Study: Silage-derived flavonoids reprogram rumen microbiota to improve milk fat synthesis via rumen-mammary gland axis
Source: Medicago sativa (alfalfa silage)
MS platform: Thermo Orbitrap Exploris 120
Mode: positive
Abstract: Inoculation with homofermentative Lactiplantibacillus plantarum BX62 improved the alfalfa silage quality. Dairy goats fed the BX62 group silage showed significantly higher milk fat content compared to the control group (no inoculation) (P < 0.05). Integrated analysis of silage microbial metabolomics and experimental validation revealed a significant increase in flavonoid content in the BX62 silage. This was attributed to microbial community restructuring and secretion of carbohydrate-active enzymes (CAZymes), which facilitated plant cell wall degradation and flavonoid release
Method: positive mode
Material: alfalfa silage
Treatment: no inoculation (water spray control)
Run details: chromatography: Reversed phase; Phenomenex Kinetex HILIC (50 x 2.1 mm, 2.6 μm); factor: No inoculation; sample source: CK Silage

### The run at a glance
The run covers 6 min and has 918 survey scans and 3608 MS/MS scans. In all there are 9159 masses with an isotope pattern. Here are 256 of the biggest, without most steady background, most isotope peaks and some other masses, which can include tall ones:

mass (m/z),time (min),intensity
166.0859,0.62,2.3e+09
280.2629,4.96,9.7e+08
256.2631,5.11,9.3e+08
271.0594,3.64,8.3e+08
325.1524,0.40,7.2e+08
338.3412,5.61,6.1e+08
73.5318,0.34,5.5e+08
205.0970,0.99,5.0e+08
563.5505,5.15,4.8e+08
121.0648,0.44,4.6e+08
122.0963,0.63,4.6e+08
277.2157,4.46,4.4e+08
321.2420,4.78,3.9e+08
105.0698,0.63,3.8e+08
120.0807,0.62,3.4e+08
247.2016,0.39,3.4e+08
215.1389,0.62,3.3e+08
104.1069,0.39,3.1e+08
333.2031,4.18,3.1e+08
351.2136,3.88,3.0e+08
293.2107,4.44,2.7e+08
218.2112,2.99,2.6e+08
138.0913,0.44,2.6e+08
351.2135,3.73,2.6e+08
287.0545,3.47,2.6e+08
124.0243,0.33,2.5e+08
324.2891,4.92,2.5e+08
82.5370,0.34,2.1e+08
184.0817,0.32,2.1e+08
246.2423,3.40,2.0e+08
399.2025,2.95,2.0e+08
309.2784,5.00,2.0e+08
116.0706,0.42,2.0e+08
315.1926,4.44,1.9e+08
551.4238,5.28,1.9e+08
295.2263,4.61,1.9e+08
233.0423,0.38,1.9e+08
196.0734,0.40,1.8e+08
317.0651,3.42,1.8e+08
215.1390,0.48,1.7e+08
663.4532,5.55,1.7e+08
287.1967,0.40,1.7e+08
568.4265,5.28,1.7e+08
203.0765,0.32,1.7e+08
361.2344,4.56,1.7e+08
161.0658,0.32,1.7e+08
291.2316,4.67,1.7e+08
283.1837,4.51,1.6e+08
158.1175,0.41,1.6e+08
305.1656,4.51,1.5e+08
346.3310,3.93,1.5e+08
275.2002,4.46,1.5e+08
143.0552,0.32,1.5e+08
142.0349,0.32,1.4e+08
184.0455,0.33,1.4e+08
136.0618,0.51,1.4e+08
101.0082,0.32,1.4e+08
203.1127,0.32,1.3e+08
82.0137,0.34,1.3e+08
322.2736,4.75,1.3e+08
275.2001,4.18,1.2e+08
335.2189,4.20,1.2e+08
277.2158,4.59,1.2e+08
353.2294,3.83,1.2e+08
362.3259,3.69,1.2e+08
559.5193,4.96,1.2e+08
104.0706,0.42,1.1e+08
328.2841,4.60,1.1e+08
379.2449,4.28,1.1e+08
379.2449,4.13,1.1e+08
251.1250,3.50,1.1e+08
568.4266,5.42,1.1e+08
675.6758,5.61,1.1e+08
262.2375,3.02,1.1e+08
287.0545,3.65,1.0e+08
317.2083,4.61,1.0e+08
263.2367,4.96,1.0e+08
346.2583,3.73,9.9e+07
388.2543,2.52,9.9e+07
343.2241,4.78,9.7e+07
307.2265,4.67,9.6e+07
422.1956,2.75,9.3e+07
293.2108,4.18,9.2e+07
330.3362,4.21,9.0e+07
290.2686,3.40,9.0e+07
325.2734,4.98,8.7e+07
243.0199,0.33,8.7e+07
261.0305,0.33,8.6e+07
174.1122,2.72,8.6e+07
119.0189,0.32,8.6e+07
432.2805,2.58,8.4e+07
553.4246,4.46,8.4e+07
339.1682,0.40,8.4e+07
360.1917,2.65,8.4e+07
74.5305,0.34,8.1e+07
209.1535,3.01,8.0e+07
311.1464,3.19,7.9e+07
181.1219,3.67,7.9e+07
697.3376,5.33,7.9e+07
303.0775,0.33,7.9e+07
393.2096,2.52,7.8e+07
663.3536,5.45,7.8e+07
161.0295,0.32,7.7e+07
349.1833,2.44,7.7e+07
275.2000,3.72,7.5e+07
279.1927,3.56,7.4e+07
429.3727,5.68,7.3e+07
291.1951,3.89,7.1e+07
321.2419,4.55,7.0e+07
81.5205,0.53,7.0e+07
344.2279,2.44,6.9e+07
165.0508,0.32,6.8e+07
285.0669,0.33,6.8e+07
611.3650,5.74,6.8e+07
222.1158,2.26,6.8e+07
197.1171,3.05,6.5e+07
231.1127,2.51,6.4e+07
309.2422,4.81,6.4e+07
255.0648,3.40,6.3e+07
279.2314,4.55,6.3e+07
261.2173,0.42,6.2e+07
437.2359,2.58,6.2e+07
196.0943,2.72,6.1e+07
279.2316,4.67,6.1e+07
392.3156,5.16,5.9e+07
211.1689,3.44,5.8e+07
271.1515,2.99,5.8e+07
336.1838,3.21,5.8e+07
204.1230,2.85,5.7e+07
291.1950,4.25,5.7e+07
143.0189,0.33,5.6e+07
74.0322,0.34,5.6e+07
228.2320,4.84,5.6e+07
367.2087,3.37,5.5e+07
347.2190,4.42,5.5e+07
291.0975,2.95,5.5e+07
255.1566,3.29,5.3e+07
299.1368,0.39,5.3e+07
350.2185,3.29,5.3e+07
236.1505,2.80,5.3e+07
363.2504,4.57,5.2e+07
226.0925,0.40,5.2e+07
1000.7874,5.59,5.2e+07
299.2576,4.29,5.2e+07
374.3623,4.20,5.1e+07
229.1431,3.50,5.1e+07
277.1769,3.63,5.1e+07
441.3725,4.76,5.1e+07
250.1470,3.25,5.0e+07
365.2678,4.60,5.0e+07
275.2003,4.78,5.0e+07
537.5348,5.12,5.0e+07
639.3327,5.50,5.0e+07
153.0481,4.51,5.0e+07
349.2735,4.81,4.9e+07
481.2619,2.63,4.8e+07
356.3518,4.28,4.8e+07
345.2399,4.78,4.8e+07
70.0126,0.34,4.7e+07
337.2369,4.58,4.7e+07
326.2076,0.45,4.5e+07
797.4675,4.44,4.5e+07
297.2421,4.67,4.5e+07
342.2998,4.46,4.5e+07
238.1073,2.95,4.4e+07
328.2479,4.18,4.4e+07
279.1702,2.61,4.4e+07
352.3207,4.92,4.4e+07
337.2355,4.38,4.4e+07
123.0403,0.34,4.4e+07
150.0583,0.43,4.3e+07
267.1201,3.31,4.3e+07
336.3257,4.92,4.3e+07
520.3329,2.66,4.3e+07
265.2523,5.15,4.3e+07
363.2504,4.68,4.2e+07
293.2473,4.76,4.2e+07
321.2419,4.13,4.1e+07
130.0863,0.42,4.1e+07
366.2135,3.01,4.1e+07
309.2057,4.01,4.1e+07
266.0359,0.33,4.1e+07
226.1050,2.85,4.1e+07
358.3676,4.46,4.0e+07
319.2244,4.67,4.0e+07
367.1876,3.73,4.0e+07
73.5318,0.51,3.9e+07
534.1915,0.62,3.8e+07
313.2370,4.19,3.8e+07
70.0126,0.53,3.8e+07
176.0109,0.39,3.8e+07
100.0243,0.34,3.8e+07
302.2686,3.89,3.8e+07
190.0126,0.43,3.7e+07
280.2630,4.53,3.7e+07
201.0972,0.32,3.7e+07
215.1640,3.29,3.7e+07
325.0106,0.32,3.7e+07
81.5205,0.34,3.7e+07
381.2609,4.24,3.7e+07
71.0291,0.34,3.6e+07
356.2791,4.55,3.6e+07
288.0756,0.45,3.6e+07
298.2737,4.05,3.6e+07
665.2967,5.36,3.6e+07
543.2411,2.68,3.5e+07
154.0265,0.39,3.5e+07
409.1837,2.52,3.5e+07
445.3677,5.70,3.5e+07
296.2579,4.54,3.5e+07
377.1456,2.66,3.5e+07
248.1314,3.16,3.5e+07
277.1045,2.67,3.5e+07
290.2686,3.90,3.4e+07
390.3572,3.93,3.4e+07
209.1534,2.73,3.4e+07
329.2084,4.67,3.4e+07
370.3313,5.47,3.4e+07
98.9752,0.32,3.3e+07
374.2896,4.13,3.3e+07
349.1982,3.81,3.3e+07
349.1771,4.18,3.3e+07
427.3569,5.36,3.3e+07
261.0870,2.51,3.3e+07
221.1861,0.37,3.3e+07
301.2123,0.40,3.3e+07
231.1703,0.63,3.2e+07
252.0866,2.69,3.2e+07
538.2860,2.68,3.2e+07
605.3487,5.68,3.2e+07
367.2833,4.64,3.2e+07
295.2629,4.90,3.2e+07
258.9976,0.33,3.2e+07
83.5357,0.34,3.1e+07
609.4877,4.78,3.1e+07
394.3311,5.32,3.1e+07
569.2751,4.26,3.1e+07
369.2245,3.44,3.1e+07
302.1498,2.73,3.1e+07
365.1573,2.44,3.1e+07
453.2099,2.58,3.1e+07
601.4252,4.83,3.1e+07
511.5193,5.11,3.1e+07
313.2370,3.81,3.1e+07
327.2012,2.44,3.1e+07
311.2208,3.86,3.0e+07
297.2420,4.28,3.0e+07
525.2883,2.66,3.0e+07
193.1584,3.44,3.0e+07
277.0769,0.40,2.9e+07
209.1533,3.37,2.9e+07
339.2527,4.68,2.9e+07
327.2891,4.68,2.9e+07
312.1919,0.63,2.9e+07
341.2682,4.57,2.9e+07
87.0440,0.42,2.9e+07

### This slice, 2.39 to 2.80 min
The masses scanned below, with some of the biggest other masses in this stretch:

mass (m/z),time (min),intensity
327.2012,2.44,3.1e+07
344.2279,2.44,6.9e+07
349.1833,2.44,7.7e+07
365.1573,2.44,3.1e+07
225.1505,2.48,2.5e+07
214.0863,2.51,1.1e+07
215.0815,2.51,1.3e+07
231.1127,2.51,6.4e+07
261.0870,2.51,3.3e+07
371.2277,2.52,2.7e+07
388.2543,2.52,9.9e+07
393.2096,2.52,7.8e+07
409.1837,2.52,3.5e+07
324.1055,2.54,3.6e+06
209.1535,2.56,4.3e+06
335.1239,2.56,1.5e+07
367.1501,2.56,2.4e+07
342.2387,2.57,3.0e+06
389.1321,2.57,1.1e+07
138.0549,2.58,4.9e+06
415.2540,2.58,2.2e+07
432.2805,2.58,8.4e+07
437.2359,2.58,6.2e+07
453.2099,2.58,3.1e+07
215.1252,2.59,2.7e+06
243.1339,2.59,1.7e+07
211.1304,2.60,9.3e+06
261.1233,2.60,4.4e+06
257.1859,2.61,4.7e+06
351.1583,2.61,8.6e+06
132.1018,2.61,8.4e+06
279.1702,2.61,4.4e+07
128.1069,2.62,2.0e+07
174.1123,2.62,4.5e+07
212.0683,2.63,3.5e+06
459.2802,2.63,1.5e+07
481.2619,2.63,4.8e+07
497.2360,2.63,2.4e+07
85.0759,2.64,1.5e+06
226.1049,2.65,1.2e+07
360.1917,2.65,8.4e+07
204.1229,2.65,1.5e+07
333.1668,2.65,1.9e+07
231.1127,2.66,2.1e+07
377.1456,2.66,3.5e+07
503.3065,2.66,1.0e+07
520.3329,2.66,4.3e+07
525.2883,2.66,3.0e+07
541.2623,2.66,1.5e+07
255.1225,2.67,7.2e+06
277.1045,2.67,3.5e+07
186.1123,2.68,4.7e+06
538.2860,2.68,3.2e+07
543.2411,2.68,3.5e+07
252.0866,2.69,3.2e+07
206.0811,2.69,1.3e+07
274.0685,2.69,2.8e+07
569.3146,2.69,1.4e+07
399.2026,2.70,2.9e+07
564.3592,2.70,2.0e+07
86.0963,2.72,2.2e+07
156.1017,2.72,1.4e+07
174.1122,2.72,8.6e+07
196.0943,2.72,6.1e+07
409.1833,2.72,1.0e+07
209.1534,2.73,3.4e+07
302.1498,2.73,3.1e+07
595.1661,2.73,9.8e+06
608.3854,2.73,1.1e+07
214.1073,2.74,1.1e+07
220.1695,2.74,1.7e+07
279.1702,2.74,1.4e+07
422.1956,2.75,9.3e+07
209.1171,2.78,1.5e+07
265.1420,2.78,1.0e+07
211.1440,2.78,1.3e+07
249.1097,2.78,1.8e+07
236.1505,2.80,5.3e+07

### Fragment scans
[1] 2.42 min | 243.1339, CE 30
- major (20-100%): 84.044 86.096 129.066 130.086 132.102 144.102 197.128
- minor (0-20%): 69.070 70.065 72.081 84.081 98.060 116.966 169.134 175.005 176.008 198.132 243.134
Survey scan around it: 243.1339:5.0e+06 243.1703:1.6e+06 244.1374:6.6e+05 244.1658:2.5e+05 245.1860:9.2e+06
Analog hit: Pyroglutamylvaline | CC(C)C(NC(=O)C1CCC(=O)N1)C(=O)O | [M+H]+ | delta +14.0157 | +CH2. Likely C11H18N2O4, observed as [M+H]+. Likely change: one more CH2 (methylated form or homolog). The link is tentative.
Assigned peaks: 69.070 C5H9+; 70.065 C4H8N+; 72.081 C4H10N+; 84.044 C4H6NO+; 84.081 C5H10N+; 86.096 C5H12N+; 98.060 C5H8NO+; 129.066 C5H9N2O2+; 130.086 C6H12NO2+; 132.102 C6H14NO2+; 169.134 C9H17N2O+; 197.128 C10H17N2O2+; 243.134 C11H19N2O4+ (precursor)

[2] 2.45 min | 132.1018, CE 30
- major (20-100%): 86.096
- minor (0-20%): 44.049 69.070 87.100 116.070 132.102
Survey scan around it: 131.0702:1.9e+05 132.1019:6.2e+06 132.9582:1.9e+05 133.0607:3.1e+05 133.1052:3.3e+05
C6H14NO2+; most likely C6H13NO2 as [M+H]+. No structure assigned.
Chance of each structure for C6H13NO2 [M+H]+: 7% 2-(propylamino)propanoic acid, CCCNC(C)C(=O)O; 7% Leucine, CC(C)CC(N)C(=O)O; 86% other
Assigned peaks: 86.096 C5H12N+; 132.102 C6H14NO2+ (precursor)

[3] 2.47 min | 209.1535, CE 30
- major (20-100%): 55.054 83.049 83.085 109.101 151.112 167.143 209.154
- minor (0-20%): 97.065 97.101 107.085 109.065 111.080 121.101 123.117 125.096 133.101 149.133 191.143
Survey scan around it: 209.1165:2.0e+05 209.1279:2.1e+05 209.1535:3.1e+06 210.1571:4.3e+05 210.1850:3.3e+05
The ion is C13H21O2+.
Assigned peaks: 55.054 C4H7+; 83.049 C5H7O+; 83.085 C6H11+; 97.065 C6H9O+; 97.101 C7H13+; 107.085 C8H11+; 109.065 C7H9O+; 109.101 C8H13+; 111.080 C7H11O+; 121.101 C9H13+; 123.117 C9H15+; 125.096 C8H13O+; 133.101 C10H13+; 149.133 C11H17+; 151.112 C10H15O+; 167.143 C11H19O+; 191.143 C13H19O+; 209.154 C13H21O2+ (precursor)

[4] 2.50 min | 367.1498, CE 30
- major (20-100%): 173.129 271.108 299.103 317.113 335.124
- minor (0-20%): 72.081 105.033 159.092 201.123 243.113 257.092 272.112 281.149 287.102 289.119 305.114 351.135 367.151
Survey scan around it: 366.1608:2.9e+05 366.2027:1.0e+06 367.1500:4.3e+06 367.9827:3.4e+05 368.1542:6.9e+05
C17H23N2O7+; most likely C17H22N2O7 as [M+H]+. No structure assigned.
Assigned peaks: 72.081 C4H10N+; 105.033 C7H5O+; 159.092 C10H11N2+; 173.129 C8H17N2O2+; 201.123 C9H17N2O3+; 243.113 C14H15N2O2+; 257.092 C14H13N2O3+; 271.108 C15H15N2O3+; 281.149 C14H21N2O4+; 287.102 C15H15N2O4+; 289.119 C15H17N2O4+; 299.103 C16H15N2O4+; 305.114 C15H17N2O5+; 317.113 C16H17N2O5+; 335.124 C16H19N2O6+; 367.151 C17H23N2O7+ (precursor)

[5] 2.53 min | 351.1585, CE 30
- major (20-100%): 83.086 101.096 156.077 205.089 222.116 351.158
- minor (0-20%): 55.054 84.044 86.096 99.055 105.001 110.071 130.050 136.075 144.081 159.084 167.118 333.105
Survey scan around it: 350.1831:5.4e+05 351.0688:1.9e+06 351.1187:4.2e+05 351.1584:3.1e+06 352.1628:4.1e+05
C14H27N2O6S+; most likely C14H26N2O6S as [M+H]+. No structure assigned.
Assigned peaks: 55.054 C4H7+; 83.086 C6H11+; 84.044 C4H6NO+; 86.096 C5H12N+; 99.055 C4H7N2O+; 101.096 C6H13O+; 105.001 C3H5O2S+; 130.050 C5H8NO3+; 136.075 C8H10NO+; 144.081 C10H10N+; 159.084 C8H15OS+; 167.118 C9H15N2O+; 205.089 C9H17O3S+; 222.116 C9H20NO3S+; 351.158 C14H27N2O6S+ (precursor)

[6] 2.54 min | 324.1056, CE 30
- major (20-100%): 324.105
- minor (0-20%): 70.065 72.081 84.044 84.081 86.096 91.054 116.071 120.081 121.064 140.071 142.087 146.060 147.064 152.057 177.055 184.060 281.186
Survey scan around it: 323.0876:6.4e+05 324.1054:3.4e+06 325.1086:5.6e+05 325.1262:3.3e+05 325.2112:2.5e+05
Candidate ion formulas, none certain: C13H19NNaO7+, score 0.19. Small ions: 142.087 C7H12NO2+, 140.071 C7H10NO2+, 120.081 C8H10N+, 116.071 C5H10NO2+, 91.054 C7H7+, 86.096 C5H12N+, 84.081 C5H10N+, 84.044 C4H6NO+, 72.081 C4H10N+, 70.065 C4H8N+.

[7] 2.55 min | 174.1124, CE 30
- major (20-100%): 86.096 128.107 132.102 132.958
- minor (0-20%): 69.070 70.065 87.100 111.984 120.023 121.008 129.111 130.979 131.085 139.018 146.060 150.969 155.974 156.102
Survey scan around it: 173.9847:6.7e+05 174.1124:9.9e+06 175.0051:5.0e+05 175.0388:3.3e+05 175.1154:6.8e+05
Tentatively N-acetyl-l-leucine, CC(=O)NC(CC(C)C)C(=O)O or a related isomer (C8H15NO3, [M+H]+).
Assigned peaks: 86.096 C5H12N+; 128.107 C7H14NO+; 132.102 C6H14NO2+

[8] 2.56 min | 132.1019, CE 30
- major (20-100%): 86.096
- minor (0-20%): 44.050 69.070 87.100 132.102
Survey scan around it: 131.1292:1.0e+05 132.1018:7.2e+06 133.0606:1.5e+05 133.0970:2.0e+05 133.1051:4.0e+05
C6H14NO2+; most likely C6H13NO2 as [M+H]+. No structure assigned.
Chance of each structure for C6H13NO2 [M+H]+: 14% Leucine, CC(C)CC(N)C(=O)O; 8% Isoleucine, CCC(C)C(N)C(=O)O; 78% other
Assigned peaks: 86.096 C5H12N+; 132.102 C6H14NO2+ (precursor)

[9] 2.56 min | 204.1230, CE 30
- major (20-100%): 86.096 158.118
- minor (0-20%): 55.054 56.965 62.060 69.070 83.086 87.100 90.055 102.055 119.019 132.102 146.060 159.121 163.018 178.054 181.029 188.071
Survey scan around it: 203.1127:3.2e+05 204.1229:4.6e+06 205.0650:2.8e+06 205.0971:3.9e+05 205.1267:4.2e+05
The ion is C9H18NO4+.
Assigned peaks: 62.060 C2H8NO+; 86.096 C5H12N+; 132.102 C6H14NO2+; 158.118 C8H16NO2+

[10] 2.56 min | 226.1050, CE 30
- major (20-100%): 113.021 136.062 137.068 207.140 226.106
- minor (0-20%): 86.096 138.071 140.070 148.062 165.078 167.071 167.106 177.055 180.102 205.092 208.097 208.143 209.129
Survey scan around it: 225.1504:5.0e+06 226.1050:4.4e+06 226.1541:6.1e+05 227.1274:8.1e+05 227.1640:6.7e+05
C9H17NNaO4+; most likely C9H17NO4 as [M+Na]+. No structure assigned. Class: Carboxylic acids and derivatives. Another ion of the same compound would help confirm this.
Assigned peaks: 86.096 C5H12N+; 113.021 C3H6NaO3+; 140.070 C7H10NO2+; 167.071 C9H11O3+; 226.106 C9H17NNaO4+ (precursor)

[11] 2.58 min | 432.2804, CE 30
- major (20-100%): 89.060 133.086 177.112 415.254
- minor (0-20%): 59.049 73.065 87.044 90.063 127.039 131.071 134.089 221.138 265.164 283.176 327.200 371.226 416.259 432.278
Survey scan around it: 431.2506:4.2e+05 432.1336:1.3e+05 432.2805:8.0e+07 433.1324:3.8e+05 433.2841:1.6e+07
Likely Nonaethylene glycol, OCCOCCOCCOCCOCCOCCOCCOCCOCCO (C18H38O10, [M+NH4]+).
Chance of each structure for C18H38O10 [M+NH4]+: 88% Nonaethylene glycol, OCCOCCOCCOCCOCCOCCOCCOCCOCCO; 12% other
Assigned peaks: 87.044 C4H7O2+; 89.060 C4H9O2+; 133.086 C6H13O3+; 177.112 C8H17O4+; 415.254 C18H39O10+; 432.278 C18H42NO10+ (precursor)

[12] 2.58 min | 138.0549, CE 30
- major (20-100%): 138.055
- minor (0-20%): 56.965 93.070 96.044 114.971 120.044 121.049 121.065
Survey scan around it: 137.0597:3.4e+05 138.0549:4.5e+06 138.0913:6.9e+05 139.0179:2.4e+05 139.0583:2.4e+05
Mass differences fit H2O to 120.044. Small ions: 96.044 C5H6NO+.

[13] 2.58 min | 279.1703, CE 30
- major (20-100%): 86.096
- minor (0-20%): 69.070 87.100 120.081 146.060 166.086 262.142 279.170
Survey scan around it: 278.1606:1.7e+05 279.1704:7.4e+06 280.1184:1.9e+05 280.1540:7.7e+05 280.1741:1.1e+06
[M+H]+, C15H22N2O3, CC(C)CC(N)C(=O)NC(Cc1ccccc1)C(=O)O, H-Leu-Phe-OH [level 2] Isomers are not excluded.
Assigned peaks: 69.070 C5H9+; 86.096 C5H12N+; 120.081 C8H10N+; 166.086 C9H12NO2+; 279.170 C15H23N2O3+ (precursor)

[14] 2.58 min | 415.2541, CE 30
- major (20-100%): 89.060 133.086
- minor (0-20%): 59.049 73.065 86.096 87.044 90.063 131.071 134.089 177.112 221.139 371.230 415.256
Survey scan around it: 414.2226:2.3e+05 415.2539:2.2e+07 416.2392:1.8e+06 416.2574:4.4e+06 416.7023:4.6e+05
Elutes with scan 11, and together they fit one molecule, C18H38O10, as [M+NH4]+ there and [M+H]+ here. C18H38O10, [M+H]+: Nonaethylene glycol or an isomer (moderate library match). OCCOCCOCCOCCOCCOCCOCCOCCOCCO.
Assigned peaks: 87.044 C4H7O2+; 89.060 C4H9O2+; 131.071 C6H11O3+; 133.086 C6H13O3+; 177.112 C8H17O4+; 221.139 C10H21O5+; 415.256 C18H39O10+ (precursor)

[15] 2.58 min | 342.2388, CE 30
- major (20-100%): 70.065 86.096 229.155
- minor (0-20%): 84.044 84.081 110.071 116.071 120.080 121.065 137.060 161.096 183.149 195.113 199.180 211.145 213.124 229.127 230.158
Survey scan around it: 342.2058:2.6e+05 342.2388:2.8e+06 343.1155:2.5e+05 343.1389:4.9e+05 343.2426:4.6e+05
[M+H]+ of diprotin A (C17H31N3O4); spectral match. C(C)(CC)C(NC(=O)C1CCCN1C(=O)C(N)C(C)CC)C(=O)O A positional isomer or stereoisomer could give the same spectrum.
Assigned peaks: 70.065 C4H8N+; 84.044 C4H6NO+; 84.081 C5H10N+; 86.096 C5H12N+; 116.071 C5H10NO2+; 183.149 C10H19N2O+; 211.145 C11H19N2O2+; 229.155 C11H21N2O3+

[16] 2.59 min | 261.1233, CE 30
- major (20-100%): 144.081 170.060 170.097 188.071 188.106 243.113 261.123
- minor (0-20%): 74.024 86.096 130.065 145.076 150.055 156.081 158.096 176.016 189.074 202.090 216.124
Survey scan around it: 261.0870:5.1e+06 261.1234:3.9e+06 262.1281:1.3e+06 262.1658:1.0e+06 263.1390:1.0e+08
C14H17N2O3+; most likely C14H16N2O3 as [M+H]+. No structure assigned.
Chance of each structure for C14H16N2O3 [M+H]+: 9% CC1(CO)NC(C(=O)O)Cc2c1[nH]c1ccccc21; 8% CC(O)C1NC(C(=O)O)Cc2c1[nH]c1ccccc21 (in silico); 83% other
Assigned peaks: 74.024 C2H4NO2+; 86.096 C5H12N+; 130.065 C9H8N+; 144.081 C10H10N+; 145.076 C9H9N2+; 150.055 C8H8NO2+; 156.081 C11H10N+; 158.096 C11H12N+; 170.060 C11H8NO+; 170.097 C12H12N+; 188.071 C11H10NO2+; 188.106 C12H14NO+; 243.113 C14H15N2O2+; 261.123 C14H17N2O3+ (precursor)

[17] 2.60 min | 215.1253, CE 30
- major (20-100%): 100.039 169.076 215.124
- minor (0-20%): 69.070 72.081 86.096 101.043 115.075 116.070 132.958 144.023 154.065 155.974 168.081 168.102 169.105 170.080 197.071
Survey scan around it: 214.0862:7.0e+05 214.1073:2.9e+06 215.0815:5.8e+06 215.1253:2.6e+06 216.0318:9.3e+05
Small ions: 86.096 C5H12N+. The spectrum may be mixed.

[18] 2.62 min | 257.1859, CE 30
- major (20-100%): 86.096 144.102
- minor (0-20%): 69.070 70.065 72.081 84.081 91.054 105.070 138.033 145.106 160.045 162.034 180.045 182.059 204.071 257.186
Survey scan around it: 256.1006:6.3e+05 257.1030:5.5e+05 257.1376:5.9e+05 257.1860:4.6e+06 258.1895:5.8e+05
C13H25N2O3+; most likely C13H24N2O3 as [M+H]+. No structure assigned.
Chance of each structure for C13H24N2O3 [M+H]+: 45% CCOC(=O)C1CCCN1C(=O)C(N)C(C)CC; 55% other
Assigned peaks: 70.065 C4H8N+; 86.096 C5H12N+; 144.102 C7H14NO2+; 257.186 C13H25N2O3+ (precursor)

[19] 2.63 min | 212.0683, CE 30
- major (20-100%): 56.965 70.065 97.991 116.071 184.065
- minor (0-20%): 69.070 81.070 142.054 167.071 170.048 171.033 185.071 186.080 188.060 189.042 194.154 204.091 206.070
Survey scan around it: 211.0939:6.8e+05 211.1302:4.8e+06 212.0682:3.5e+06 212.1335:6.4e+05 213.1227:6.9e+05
Appears at about the same time as scan 7, and the two masses fit one molecule, C8H15NO3, as [M+H]+ there and [M+K]+ here. That would make the ion C8H15KNO3+.

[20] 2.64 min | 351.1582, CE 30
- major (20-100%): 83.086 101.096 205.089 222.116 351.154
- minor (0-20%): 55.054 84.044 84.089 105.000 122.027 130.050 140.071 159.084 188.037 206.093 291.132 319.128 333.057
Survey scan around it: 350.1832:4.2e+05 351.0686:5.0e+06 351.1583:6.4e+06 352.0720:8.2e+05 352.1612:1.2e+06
C14H27N2O6S+; most likely C14H26N2O6S as [M+H]+. No structure assigned.
Assigned peaks: 55.054 C4H7+; 83.086 C6H11+; 84.044 C4H6NO+; 101.096 C6H13O+; 105.000 C3H5O2S+; 122.027 C3H8NO2S+; 130.050 C5H8NO3+; 159.084 C8H15OS+; 188.037 C7H10NO3S+; 205.089 C9H17O3S+; 222.116 C9H20NO3S+

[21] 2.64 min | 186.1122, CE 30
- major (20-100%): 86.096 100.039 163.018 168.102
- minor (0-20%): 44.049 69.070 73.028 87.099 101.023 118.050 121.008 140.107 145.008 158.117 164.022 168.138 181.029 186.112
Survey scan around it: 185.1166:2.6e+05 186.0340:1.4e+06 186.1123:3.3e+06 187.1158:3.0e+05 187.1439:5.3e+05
The ion is C9H16NO3+.
Assigned peaks: 69.070 C5H9+; 86.096 C5H12N+; 100.039 C4H6NO2+; 101.023 C4H5O3+; 158.117 C8H16NO2+; 168.102 C9H14NO2+; 186.112 C9H16NO3+ (precursor)

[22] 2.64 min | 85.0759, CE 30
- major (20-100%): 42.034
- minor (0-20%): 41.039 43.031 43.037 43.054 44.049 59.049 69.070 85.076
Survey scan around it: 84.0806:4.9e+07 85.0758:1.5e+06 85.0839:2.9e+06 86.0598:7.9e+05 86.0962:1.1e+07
C4H9N2+; most likely C4H8N2 as [M+H]+. No structure assigned.
Assigned peaks: 41.039 C3H5+; 42.034 C2H4N+; 43.054 C3H7+; 44.049 C2H6N+; 85.076 C4H9N2+ (precursor)

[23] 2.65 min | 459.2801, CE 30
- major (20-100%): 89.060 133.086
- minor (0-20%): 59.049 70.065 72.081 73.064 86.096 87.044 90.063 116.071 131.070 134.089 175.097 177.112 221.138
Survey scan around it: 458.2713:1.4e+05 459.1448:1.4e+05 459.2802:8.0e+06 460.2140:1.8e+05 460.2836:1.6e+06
C20H42O11, seen as [M+H]+; assigned to decaethylene glycol, OCCOCCOCCOCCOCCOCCOCCOCCOCCOCCO.
Chance of each structure for C20H42O11 [M+H]+: 91% decaethylene glycol, OCCOCCOCCOCCOCCOCCOCCOCCOCCOCCO; 9% other
Assigned peaks: 87.044 C4H7O2+; 89.060 C4H9O2+; 133.086 C6H13O3+; 177.112 C8H17O4+

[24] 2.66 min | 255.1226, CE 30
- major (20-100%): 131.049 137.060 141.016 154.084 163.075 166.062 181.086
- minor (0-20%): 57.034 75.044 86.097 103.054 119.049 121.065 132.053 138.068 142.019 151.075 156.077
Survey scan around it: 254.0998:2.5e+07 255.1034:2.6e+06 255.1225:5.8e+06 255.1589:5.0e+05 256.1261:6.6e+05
C13H19O5+; most likely C13H18O5 as [M+H]+. No structure assigned.
Assigned peaks: 57.034 C3H5O+; 75.044 C3H7O2+; 103.054 C8H7+; 119.049 C8H7O+; 121.065 C8H9O+; 131.049 C9H7O+; 137.060 C8H9O2+; 138.068 C8H10O2+•; 151.075 C9H11O2+; 163.075 C10H11O2+; 166.062 C9H10O3+•; 181.086 C10H13O3+

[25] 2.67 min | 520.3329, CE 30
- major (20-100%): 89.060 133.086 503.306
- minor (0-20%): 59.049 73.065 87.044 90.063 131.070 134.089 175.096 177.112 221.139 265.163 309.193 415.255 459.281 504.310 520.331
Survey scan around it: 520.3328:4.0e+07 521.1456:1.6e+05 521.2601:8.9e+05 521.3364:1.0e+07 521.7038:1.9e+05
Neutral formula C22H46O12 ([M+NH4]+); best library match undecaethylene glycol, SMILES OCCOCCOCCOCCOCCOCCOCCOCCOCCOCCOCCO.
Assigned peaks: 73.065 C4H9O+; 87.044 C4H7O2+; 89.060 C4H9O2+; 131.070 C6H11O3+; 133.086 C6H13O3+; 175.096 C8H15O4+; 177.112 C8H17O4+; 221.139 C10H21O5+; 503.306 C22H47O12+; 520.331 C22H50NO12+ (precursor)

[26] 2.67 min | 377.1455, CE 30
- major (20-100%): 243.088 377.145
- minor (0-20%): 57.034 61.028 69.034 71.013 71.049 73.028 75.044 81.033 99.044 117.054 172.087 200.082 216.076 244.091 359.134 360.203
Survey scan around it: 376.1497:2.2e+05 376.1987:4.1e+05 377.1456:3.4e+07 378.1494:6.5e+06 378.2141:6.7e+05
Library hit: Riboflavin; C17H20N4O6; [M+H]+; Cc1cc2nc3c(=O)[nH]c(=O)nc-3n(CC(O)C(O)C(O)CO)c2cc1C. Stereochemistry is not determined.
Assigned peaks: 57.034 C3H5O+; 61.028 C2H5O2+; 69.034 C4H5O+; 71.013 C3H3O2+; 71.049 C4H7O+; 73.028 C3H5O2+; 75.044 C3H7O2+; 81.033 C5H5O+; 99.044 C5H7O2+; 117.054 C5H9O3+; 172.087 C10H10N3+; 200.082 C11H10N3O+; 216.076 C11H10N3O2+; 243.088 C12H11N4O2+; 359.134 C17H19N4O5+; 377.145 C17H21N4O6+ (precursor)

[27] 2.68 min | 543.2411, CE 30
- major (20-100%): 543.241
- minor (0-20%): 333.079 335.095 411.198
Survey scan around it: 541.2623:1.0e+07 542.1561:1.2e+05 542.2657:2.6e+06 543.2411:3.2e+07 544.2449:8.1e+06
C24H40NaO12+; most likely C24H40O12 as [M+Na]+. No structure assigned.
Assigned peaks: 333.079 C11H18NaO10+; 335.095 C11H20NaO10+; 411.198 C19H32NaO8+; 543.241 C24H40NaO12+ (precursor)

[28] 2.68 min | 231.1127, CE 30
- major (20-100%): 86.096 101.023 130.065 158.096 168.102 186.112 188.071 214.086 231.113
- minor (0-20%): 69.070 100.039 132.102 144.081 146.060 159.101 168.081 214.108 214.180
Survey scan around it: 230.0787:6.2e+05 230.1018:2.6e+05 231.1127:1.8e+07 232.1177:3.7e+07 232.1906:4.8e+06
Formula C13H14N2O2, ion [M+H]+. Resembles Tetrahydroharman-3-carboxylic acid (CC1NC(C(=O)O)Cc2c1[nH]c1ccccc21) but not peak for peak; possibly an isomer.
Assigned peaks: 130.065 C9H8N+; 144.081 C10H10N+; 146.060 C9H8NO+; 158.096 C11H12N+; 168.081 C12H10N+; 188.071 C11H10NO2+; 214.086 C13H12NO2+; 231.113 C13H15N2O2+ (precursor)

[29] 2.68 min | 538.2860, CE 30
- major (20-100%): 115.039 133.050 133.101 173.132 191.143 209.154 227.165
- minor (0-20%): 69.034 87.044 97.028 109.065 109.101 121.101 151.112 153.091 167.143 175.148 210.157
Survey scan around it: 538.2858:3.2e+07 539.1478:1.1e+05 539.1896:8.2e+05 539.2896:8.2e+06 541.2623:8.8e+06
Comes out with scan 27, and together they fit one molecule, C24H40O12, as [M+Na]+ there and [M+NH4]+ here. So this ion is probably C24H44NO12+.
Assigned peaks: 69.034 C4H5O+; 87.044 C4H7O2+; 97.028 C5H5O2+; 109.065 C7H9O+; 109.101 C8H13+; 115.039 C5H7O3+; 121.101 C9H13+; 133.050 C5H9O4+; 133.101 C10H13+; 151.112 C10H15O+; 153.091 C9H13O2+; 167.143 C11H19O+; 173.132 C13H17+; 175.148 C13H19+; 191.143 C13H19O+; 209.154 C13H21O2+; 227.165 C13H23O3+

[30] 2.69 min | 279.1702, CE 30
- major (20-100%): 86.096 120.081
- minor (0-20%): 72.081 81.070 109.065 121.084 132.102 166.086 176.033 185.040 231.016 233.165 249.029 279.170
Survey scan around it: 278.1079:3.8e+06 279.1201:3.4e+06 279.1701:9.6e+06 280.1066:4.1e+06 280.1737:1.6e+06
Tentatively H-Phe-Leu-OH, CC(C)CC(NC(=O)C(N)Cc1ccccc1)C(=O)O or a related isomer (C15H22N2O3, [M+H]+).
Assigned peaks: 86.096 C5H12N+; 120.081 C8H10N+; 279.170 C15H23N2O3+ (precursor)

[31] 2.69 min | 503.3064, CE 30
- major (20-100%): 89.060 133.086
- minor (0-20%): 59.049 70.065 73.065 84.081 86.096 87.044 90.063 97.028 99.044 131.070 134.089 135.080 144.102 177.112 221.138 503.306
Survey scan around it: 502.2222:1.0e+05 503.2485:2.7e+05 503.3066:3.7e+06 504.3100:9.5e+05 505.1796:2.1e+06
Comes out with scan 25, and together they fit one molecule, C22H46O12, as [M+NH4]+ there and [M+H]+ here. Neutral formula C22H46O12 ([M+H]+); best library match undecaethylene glycol, SMILES OCCOCCOCCOCCOCCOCCOCCOCCOCCOCCOCCO.
Assigned peaks: 87.044 C4H7O2+; 89.060 C4H9O2+; 131.070 C6H11O3+; 133.086 C6H13O3+; 177.112 C8H17O4+; 221.138 C10H21O5+; 503.306 C22H47O12+ (precursor)

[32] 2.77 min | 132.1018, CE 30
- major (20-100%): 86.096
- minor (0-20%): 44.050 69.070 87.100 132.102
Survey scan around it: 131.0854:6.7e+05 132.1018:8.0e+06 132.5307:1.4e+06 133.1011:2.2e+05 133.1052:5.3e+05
C6H14NO2+; most likely C6H13NO2 as [M+H]+. No structure assigned.
Chance of each structure for C6H13NO2 [M+H]+: 14% Leucine, CC(C)CC(N)C(=O)O; 8% Isoleucine, CCC(C)C(N)C(=O)O; 78% other
Assigned peaks: 86.096 C5H12N+; 132.102 C6H14NO2+ (precursor)

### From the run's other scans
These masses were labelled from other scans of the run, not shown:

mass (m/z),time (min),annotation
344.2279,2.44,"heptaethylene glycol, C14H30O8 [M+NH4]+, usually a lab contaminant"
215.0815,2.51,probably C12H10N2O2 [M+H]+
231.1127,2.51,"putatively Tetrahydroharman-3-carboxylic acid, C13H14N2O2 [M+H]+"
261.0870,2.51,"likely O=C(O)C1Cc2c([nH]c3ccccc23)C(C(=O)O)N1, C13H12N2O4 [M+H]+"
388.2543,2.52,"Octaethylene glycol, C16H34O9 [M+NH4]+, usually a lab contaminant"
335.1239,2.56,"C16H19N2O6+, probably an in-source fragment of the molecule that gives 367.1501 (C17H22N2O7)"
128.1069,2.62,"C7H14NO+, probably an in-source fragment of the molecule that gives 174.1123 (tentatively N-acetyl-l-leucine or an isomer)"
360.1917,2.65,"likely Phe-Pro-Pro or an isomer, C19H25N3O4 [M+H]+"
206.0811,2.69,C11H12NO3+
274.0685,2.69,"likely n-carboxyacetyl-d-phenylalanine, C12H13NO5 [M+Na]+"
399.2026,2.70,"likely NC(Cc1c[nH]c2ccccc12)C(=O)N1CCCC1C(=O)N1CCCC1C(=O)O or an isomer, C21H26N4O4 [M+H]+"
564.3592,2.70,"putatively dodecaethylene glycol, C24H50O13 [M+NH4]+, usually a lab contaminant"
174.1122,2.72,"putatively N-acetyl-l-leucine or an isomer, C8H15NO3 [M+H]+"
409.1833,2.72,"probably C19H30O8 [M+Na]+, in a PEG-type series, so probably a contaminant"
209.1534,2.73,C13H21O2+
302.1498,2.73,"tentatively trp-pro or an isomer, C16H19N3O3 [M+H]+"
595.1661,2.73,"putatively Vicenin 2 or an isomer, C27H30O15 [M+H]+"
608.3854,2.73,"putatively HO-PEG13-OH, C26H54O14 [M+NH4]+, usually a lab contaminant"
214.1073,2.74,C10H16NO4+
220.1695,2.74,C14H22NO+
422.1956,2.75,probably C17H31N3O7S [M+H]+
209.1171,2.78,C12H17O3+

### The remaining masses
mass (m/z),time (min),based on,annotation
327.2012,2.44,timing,"probably [M+H]+ of the molecule that gives 344.2279 (heptaethylene glycol), usually a lab contaminant"
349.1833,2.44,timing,"probably [M+Na]+ of the molecule that gives 344.2279 (heptaethylene glycol), usually a lab contaminant"
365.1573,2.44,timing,"probably [M+K]+ of the molecule that gives 344.2279 (heptaethylene glycol), usually a lab contaminant"
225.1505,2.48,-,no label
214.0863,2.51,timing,probably [M+H-NH3]+ of the molecule that gives 231.1127 (putatively Tetrahydroharman-3-carboxylic acid)
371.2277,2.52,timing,"probably [M+H]+ of the molecule that gives 388.2543 (Octaethylene glycol), usually a lab contaminant"
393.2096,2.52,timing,"probably [M+Na]+ of the molecule that gives 388.2543 (Octaethylene glycol), usually a lab contaminant"
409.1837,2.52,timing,"probably [M+K]+ of the molecule that gives 388.2543 (Octaethylene glycol), usually a lab contaminant"
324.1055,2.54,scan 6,no label
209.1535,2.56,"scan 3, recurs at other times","C13H21O2+ (perhaps background, or a peak's tail)"
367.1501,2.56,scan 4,probably C17H22N2O7 [M+H]+
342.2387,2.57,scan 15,"putatively diprotin A or an isomer, C17H31N3O4 [M+H]+"
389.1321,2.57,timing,probably [M+Na]+ of the molecule that gives 367.1501 (C17H22N2O7)
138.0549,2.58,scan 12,no label
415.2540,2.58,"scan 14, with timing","probably [M+H]+ of the molecule that gives 432.2805 (likely Nonaethylene glycol), usually a lab contaminant"
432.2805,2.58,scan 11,"likely Nonaethylene glycol, C18H38O10 [M+NH4]+, usually a lab contaminant"
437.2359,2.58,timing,"probably [M+Na]+ of the molecule that gives 432.2805 (likely Nonaethylene glycol), usually a lab contaminant"
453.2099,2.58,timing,"probably [M+K]+ of the molecule that gives 432.2805 (likely Nonaethylene glycol), usually a lab contaminant"
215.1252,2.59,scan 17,no label
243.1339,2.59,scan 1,probably C11H18N2O4 [M+H]+
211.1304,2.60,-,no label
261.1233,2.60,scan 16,probably C14H16N2O3 [M+H]+
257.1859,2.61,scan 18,probably C13H24N2O3 [M+H]+
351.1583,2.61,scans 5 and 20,probably C14H26N2O6S [M+H]+
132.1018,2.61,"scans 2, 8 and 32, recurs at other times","probably C6H13NO2 [M+H]+ (perhaps background, or a peak's tail)"
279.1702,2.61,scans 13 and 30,"putatively H-Leu-Phe-OH or an isomer, C15H22N2O3 [M+H]+"
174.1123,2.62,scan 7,"tentatively N-acetyl-l-leucine or an isomer, C8H15NO3 [M+H]+"
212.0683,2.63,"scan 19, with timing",probably [M+K]+ of the molecule that gives 174.1123 (tentatively N-acetyl-l-leucine or an isomer)
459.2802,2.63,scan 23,"decaethylene glycol, C20H42O11 [M+H]+, usually a lab contaminant"
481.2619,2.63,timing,"probably [M+Na]+ of the molecule that gives 459.2802 (decaethylene glycol), usually a lab contaminant"
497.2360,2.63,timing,"probably [M+K]+ of the molecule that gives 459.2802 (decaethylene glycol), usually a lab contaminant"
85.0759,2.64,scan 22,probably C4H8N2 [M+H]+
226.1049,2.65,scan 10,probably C9H17NO4 [M+Na]+
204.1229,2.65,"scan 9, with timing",probably [M+H]+ of the molecule that gives 226.1049 (C9H17NO4)
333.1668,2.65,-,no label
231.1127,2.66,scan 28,"tentatively Tetrahydroharman-3-carboxylic acid or an isomer, C13H14N2O2 [M+H]+"
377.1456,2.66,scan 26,"putatively Riboflavin, C17H20N4O6 [M+H]+"
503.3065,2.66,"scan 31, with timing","probably [M+H]+ of the molecule that gives 520.3329 (putatively undecaethylene glycol), usually a lab contaminant"
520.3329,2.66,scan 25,"putatively undecaethylene glycol, C22H46O12 [M+NH4]+, usually a lab contaminant"
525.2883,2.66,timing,"probably [M+Na]+ of the molecule that gives 520.3329 (putatively undecaethylene glycol), usually a lab contaminant"
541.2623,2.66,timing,"probably [M+K]+ of the molecule that gives 520.3329 (putatively undecaethylene glycol), usually a lab contaminant"
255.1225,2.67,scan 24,probably C13H18O5 [M+H]+
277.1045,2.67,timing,probably [M+Na]+ of the molecule that gives 255.1225 (C13H18O5)
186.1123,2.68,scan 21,C9H16NO3+
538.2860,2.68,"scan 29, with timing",probably [M+NH4]+ of the molecule that gives 543.2411 (C24H40O12)
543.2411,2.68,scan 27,probably C24H40O12 [M+Na]+
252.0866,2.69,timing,probably [M+H]+ of the molecule that gives 274.0685 (likely n-carboxyacetyl-d-phenylalanine)
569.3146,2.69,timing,"probably [M+Na]+ of the molecule that gives 564.3592 (putatively dodecaethylene glycol), usually a lab contaminant"
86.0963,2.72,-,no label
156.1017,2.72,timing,probably [M+H-H2O]+ of the molecule that gives 174.1122 (putatively N-acetyl-l-leucine or an isomer)
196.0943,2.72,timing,probably [M+Na]+ of the molecule that gives 174.1122 (putatively N-acetyl-l-leucine or an isomer)
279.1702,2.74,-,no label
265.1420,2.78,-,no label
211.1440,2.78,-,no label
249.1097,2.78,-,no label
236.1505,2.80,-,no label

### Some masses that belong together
- At 2.44 min, 4 masses probably come from one molecule, heptaethylene glycol (C14H30O8), usually a lab contaminant: 344.2279 [M+NH4]+, 327.2012 [M+H]+, 349.1833 [M+Na]+ and 365.1573 [M+K]+.
- At 2.51 min, 2 masses probably come from one molecule, putatively Tetrahydroharman-3-carboxylic acid (C13H14N2O2): 231.1127 [M+H]+ and 214.0863 [M+H-NH3]+.
- At 2.52 min, 4 masses probably come from one molecule, Octaethylene glycol (C16H34O9), usually a lab contaminant: 388.2543 [M+NH4]+, 371.2277 [M+H]+, 393.2096 [M+Na]+ and 409.1837 [M+K]+.
- At 2.56 min, 3 masses probably come from one molecule, C17H22N2O7: 367.1501 [M+H]+, 389.1321 [M+Na]+ and 335.1239 fragment.
- At 2.58 min, 4 masses probably come from one molecule, likely Nonaethylene glycol (C18H38O10), usually a lab contaminant: 432.2805 [M+NH4]+, 415.2540 [M+H]+, 437.2359 [M+Na]+ and 453.2099 [M+K]+.
- At 2.62 min, 3 masses probably come from one molecule, tentatively N-acetyl-l-leucine or an isomer (C8H15NO3): 174.1123 [M+H]+, 212.0683 [M+K]+ and 128.1069 fragment.
- At 2.63 min, 3 masses probably come from one molecule, decaethylene glycol (C20H42O11), usually a lab contaminant: 459.2802 [M+H]+, 481.2619 [M+Na]+ and 497.2360 [M+K]+.
- At 2.65 min, 2 masses probably come from one molecule, C9H17NO4: 226.1049 [M+Na]+ and 204.1229 [M+H]+.
- At 2.66 min, 4 masses probably come from one molecule, putatively undecaethylene glycol (C22H46O12), usually a lab contaminant: 520.3329 [M+NH4]+, 503.3065 [M+H]+, 525.2883 [M+Na]+ and 541.2623 [M+K]+.
- At 2.67 min, 2 masses probably come from one molecule, C13H18O5: 255.1225 [M+H]+ and 277.1045 [M+Na]+.
- At 2.68 min, 2 masses probably come from one molecule, C24H40O12: 543.2411 [M+Na]+ and 538.2860 [M+NH4]+.
- At 2.69 min, 2 masses probably come from one molecule, likely n-carboxyacetyl-d-phenylalanine (C12H13NO5): 274.0685 [M+Na]+ and 252.0866 [M+H]+.
- At 2.70 min, 2 masses probably come from one molecule, putatively dodecaethylene glycol (C24H50O13), usually a lab contaminant: 564.3592 [M+NH4]+ and 569.3146 [M+Na]+.
- At 2.72 min, 3 masses probably come from one molecule, putatively N-acetyl-l-leucine or an isomer (C8H15NO3): 174.1122 [M+H]+, 196.0943 [M+Na]+ and 156.1017 [M+H-H2O]+.